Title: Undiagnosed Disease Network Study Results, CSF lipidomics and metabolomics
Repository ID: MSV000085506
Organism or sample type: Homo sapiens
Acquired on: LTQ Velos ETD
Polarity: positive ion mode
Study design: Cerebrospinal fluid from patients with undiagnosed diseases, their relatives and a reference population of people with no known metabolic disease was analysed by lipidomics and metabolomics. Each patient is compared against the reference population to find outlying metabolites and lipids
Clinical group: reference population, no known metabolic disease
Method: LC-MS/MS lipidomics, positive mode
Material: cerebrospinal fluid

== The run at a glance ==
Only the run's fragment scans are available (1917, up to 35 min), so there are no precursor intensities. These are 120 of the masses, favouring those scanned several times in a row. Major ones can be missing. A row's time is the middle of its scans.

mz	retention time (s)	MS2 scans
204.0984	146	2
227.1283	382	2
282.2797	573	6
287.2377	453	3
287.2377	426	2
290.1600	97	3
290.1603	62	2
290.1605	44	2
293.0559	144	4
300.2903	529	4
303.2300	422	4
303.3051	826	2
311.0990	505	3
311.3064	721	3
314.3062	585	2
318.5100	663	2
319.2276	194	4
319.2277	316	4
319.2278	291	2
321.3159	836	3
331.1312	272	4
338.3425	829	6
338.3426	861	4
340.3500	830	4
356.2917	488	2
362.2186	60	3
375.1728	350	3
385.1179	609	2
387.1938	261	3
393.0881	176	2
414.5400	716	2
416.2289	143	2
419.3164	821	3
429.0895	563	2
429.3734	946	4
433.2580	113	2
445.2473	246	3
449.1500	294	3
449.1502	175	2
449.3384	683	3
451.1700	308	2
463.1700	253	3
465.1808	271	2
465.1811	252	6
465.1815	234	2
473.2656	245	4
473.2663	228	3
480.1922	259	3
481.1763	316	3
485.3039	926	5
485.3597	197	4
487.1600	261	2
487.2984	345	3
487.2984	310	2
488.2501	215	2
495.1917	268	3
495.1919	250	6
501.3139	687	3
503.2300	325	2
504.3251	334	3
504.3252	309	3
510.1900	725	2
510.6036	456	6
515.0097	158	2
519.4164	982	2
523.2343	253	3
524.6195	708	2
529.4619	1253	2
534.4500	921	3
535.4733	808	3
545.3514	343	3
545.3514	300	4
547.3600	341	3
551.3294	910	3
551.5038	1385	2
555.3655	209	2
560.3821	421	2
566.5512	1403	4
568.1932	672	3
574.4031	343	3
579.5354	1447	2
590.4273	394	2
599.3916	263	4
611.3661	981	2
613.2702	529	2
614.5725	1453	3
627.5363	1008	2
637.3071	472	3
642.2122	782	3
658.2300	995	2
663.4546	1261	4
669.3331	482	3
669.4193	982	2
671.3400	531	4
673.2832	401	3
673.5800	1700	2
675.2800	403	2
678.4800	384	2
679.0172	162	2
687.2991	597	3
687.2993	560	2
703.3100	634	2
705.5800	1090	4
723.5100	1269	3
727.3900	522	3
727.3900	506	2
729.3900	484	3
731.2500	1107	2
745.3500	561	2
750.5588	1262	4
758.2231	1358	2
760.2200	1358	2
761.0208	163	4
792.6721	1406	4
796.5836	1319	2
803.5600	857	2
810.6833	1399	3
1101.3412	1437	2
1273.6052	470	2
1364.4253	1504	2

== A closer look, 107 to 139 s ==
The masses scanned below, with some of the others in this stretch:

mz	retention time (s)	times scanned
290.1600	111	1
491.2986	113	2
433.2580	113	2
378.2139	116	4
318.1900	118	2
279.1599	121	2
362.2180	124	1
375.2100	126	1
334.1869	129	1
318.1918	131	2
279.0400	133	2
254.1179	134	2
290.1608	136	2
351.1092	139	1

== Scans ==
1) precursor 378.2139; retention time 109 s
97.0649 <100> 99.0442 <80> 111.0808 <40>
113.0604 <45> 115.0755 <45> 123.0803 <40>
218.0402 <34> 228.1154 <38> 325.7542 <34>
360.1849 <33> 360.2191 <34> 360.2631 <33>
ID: Best ion formula, uncertain: C17H32NO8+. A better scan would help confirm this.
Assigned peaks:
228.1154: C15H16O2+•
123.0803: C8H11O+
115.0755: C6H11O2+
113.0604: C6H9O2+
111.0808: C7H11O+
99.0442: C5H7O2+
97.0649: C6H9O+

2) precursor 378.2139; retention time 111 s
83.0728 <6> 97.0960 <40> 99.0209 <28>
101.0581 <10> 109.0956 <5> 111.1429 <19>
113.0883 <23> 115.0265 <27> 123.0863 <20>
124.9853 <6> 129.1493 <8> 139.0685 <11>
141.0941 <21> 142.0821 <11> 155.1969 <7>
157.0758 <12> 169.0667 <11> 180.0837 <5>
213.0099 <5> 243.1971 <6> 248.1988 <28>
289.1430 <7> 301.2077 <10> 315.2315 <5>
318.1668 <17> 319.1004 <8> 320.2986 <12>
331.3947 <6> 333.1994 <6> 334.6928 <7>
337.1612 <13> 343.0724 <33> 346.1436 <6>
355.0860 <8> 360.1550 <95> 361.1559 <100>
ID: Best ion formula, uncertain: C18H28N5O4+. A better scan would help confirm this.

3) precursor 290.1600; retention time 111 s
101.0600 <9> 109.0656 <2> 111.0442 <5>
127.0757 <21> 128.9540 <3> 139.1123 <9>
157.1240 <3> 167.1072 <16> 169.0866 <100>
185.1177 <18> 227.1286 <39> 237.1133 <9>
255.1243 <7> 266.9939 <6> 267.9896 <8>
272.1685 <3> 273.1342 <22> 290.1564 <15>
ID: Composition C13H24NO6+; not identified further.
Assigned peaks:
273.1342: C13H21O6+ (loss of NH3)
237.1133: C13H17O4+ (loss of 2 H2O + NH3)
227.1286: C12H19O4+ (loss of CH5NO2)
185.1177: C10H17O3+
169.0866: C9H13O3+
167.1072: C10H15O2+
139.1123: C9H15O+
127.0757: C7H11O2+
111.0442: C6H7O2+
101.0600: C5H9O2+

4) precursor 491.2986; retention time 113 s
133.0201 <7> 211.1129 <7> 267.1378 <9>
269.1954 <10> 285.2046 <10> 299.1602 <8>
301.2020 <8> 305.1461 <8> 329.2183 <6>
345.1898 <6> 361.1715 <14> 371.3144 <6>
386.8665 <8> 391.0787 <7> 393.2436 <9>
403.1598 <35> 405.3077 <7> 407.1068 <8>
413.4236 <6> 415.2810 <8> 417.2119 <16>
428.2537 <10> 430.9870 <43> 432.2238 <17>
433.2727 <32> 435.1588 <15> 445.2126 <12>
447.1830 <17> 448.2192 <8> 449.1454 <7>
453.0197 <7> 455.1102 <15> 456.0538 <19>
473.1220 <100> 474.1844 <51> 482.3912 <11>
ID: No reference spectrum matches. No formula scored well. Losses from the precursor: C3H9N to 432.2238.

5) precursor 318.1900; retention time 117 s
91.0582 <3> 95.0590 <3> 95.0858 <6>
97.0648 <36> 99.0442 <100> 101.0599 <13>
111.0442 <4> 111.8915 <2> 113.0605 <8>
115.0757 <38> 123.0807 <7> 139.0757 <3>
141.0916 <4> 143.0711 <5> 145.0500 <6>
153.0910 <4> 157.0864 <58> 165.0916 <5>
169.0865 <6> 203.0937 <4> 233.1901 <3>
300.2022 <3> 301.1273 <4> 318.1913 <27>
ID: Likely formula C15H24O6 ([M+NH4]+, ion C15H28NO6+).
Assigned peaks:
318.1913: precursor
169.0865: C9H13O3+
165.0916: C10H13O2+
157.0864: C8H13O3+
145.0500: C6H9O4+
143.0711: C7H11O3+
141.0916: C8H13O2+
123.0807: C8H11O+
115.0757: C6H11O2+
113.0605: C6H9O2+
101.0599: C5H9O2+
99.0442: C5H7O2+
97.0648: C6H9O+
95.0858: C7H11+

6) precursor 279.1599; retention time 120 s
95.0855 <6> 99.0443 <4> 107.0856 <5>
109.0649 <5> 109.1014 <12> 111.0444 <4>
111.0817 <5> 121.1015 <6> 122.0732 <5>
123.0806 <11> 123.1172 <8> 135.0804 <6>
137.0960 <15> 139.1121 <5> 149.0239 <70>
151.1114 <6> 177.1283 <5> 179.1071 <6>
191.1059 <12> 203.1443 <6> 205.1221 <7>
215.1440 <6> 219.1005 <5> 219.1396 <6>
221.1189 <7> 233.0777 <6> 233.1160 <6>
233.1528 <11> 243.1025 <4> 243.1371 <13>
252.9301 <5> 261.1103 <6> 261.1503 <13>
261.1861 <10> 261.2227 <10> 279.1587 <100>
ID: Likely formula C16H22O4 ([M+H]+, ion C16H23O4+).
Structure candidates for C16H22O4 [M+H]+, most likely first:
Dibutyl phthalate, CCCCOC(=O)c1ccccc1C(=O)OCCCC 0.12
Octyl hydrogen phthalate, CCCCCCCCOC(=O)c1ccccc1C(=O)O 0.04
not listed 0.84
Assigned peaks:
279.1587: precursor
215.1440: C15H19O+ (loss of CH2O2 + H2O)
205.1221: C13H17O2+ (loss of C3H6O2)
203.1443: C14H19O+ (loss of C2H4O3)
179.1071: C11H15O2+
177.1283: C12H17O+
151.1114: C10H15O+
149.0239: C8H5O3+
139.1121: C9H15O+
137.0960: C9H13O+
135.0804: C9H11O+
123.1172: C9H15+
123.0806: C8H11O+
121.1015: C9H13+
111.0444: C6H7O2+
109.1014: C8H13+
109.0649: C7H9O+
107.0856: C8H11+
99.0443: C5H7O2+
95.0855: C7H11+

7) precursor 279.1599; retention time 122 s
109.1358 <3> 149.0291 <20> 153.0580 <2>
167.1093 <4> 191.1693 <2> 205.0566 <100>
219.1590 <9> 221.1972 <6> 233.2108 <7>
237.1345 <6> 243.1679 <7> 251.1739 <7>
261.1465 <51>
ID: Composition C16H23O4+; not identified further. A better scan would help confirm this. Much of the strong signal is not assigned to this ion.

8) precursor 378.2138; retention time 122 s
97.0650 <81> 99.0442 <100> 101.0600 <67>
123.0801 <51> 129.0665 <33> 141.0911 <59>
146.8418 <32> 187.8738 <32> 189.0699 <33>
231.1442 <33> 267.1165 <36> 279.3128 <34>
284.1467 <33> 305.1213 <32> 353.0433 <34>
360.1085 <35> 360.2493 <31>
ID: Best ion formula, uncertain: C17H32NO8+. A better scan would help confirm this.
Assigned peaks:
189.0699: C15H9+
141.0911: C8H13O2+
123.0801: C8H11O+
101.0600: C5H9O2+
99.0442: C5H7O2+
97.0650: C6H9O+

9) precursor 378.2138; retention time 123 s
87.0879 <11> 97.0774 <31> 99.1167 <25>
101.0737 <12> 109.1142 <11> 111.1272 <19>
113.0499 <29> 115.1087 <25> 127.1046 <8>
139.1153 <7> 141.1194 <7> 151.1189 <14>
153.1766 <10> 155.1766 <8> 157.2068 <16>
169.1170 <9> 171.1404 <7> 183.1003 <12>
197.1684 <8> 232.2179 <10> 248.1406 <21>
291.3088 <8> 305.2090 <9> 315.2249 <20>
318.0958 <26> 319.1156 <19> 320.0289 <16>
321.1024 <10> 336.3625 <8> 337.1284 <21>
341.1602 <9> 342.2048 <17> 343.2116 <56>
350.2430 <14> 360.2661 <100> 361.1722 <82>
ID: Best ion formula, uncertain: C17H32NO8+. A better scan would help confirm this.

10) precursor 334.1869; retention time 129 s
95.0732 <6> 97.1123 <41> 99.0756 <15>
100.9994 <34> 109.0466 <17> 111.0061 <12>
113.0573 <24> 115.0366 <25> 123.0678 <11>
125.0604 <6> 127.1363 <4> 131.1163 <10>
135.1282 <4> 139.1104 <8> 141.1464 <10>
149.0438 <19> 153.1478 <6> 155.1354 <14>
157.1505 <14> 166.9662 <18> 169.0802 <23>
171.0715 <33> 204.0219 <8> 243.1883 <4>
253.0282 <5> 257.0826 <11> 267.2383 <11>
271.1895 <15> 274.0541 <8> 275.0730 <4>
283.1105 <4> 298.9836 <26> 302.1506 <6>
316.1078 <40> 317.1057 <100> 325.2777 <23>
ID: Composition C15H28NO7+; not identified further. A better scan would help confirm this. Much of the strong signal is not assigned to this ion.

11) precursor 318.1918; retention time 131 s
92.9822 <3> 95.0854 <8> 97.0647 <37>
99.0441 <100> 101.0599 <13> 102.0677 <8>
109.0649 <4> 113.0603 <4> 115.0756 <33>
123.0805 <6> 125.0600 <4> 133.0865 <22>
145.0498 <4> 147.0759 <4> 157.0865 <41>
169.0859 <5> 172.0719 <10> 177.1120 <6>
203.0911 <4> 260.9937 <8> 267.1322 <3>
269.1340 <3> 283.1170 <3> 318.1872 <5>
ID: Likely formula C15H24O6 ([M+NH4]+, ion C15H28NO6+).
Assigned peaks:
203.0911: C9H15O5+
177.1120: C8H17O4+
169.0859: C9H13O3+
157.0865: C8H13O3+
145.0498: C6H9O4+
133.0865: C6H13O3+
123.0805: C8H11O+
115.0756: C6H11O2+
113.0603: C6H9O2+
109.0649: C7H9O+
101.0599: C5H9O2+
99.0441: C5H7O2+
97.0647: C6H9O+
95.0854: C7H11+

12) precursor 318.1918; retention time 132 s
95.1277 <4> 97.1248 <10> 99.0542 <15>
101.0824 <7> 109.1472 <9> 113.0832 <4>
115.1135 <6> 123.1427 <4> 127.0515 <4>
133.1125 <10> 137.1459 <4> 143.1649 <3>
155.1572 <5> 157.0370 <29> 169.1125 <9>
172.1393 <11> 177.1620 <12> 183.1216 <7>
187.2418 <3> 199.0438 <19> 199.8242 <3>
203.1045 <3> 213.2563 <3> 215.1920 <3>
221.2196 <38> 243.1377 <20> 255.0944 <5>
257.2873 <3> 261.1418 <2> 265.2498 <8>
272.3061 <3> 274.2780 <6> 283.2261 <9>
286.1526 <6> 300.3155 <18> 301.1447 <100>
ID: Composition C15H28NO6+; not identified further. A better scan would help confirm this. Much of the strong signal is not assigned to this ion.

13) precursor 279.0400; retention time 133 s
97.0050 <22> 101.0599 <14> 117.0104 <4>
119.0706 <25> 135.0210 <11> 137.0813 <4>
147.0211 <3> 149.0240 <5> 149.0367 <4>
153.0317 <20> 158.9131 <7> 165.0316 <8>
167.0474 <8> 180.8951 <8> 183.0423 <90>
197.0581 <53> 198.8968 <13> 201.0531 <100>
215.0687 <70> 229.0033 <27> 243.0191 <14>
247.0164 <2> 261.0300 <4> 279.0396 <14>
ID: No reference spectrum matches. Tentative formulas, best first: C6H17O8P2+, score 0.69. If right, neutral C6H16O8P2, [M+H]+. If C6H17O8P2+: fragments: 243.0191 C6H13O6P2+, 229.0033 C5H11O6P2+, 197.0581 C6H14O5P+, 183.0423 C5H12O5P+, 167.0474 C5H12O4P+, 165.0316 C5H10O4P+, 153.0317 C4H10O4P+, 149.0367 C5H10O3P+, 137.0813 C5H13O4+, 135.0210 C4H8O3P+, 119.0706 C5H11O3+, 101.0599 C5H9O2+, 97.0050 CH6O3P+. Losses from the precursor: 2 H2O to 243.0191.

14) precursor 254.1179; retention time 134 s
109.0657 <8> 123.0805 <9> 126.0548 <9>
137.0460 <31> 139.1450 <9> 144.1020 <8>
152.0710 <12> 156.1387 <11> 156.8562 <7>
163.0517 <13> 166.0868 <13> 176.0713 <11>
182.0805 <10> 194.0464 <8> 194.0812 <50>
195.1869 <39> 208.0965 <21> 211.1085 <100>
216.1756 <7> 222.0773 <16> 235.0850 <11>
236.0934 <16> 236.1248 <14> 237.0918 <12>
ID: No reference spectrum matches. No formula scored well. Losses from the precursor: NH3 to 237.0918, C6H6 to 176.0713. Fragments with one fitting formula: 144.1020 C7H14NO2+.

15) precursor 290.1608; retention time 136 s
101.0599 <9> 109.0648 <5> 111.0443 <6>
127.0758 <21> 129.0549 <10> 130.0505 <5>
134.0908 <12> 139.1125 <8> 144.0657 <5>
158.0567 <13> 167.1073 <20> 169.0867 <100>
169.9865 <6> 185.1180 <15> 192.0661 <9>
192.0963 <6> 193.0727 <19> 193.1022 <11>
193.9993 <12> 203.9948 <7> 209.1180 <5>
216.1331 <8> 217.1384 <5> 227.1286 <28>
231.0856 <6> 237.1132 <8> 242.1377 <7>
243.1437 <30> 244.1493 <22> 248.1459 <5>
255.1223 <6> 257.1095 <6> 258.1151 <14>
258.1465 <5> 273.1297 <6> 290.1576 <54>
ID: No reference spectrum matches. No formula scored well. Fragments with one fitting formula: 169.0867 C9H13O3+, 167.1073 C10H15O2+, 144.0657 C6H10NO3+, 139.1125 C9H15O+, 130.0505 C5H8NO3+, 129.0549 C6H9O3+, 127.0758 C7H11O2+, 111.0443 C6H7O2+, 101.0599 C5H9O2+.

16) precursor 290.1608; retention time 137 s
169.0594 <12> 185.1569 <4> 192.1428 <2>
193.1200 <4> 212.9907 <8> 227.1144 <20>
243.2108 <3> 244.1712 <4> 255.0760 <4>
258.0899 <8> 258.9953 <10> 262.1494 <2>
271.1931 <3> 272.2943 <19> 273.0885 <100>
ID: Best ion formula, uncertain: C13H24NO6+. A better scan would help confirm this. Much of the strong signal is not assigned to this ion.

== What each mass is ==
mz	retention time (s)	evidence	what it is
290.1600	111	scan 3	C13H24NO6+
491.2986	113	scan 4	unassigned
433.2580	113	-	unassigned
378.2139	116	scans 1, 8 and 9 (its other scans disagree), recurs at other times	tentatively C17H32NO8+ (perhaps background, or a peak's tail)
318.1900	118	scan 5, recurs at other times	probably C15H24O6 [M+NH4]+ (perhaps background, or a peak's tail)
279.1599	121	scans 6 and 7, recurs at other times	probably C16H22O4 [M+H]+ (perhaps background, or a peak's tail)
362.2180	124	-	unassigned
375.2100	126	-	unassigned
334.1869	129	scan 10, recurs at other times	probably C15H28NO7+ (the spectrum may be mixed) (perhaps background, or a peak's tail)
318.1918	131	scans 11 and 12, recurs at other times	probably C15H24O6 [M+NH4]+ (perhaps background, or a peak's tail)
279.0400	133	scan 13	unassigned
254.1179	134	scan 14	unassigned
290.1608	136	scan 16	tentatively C13H24NO6+ (the spectrum may be mixed)
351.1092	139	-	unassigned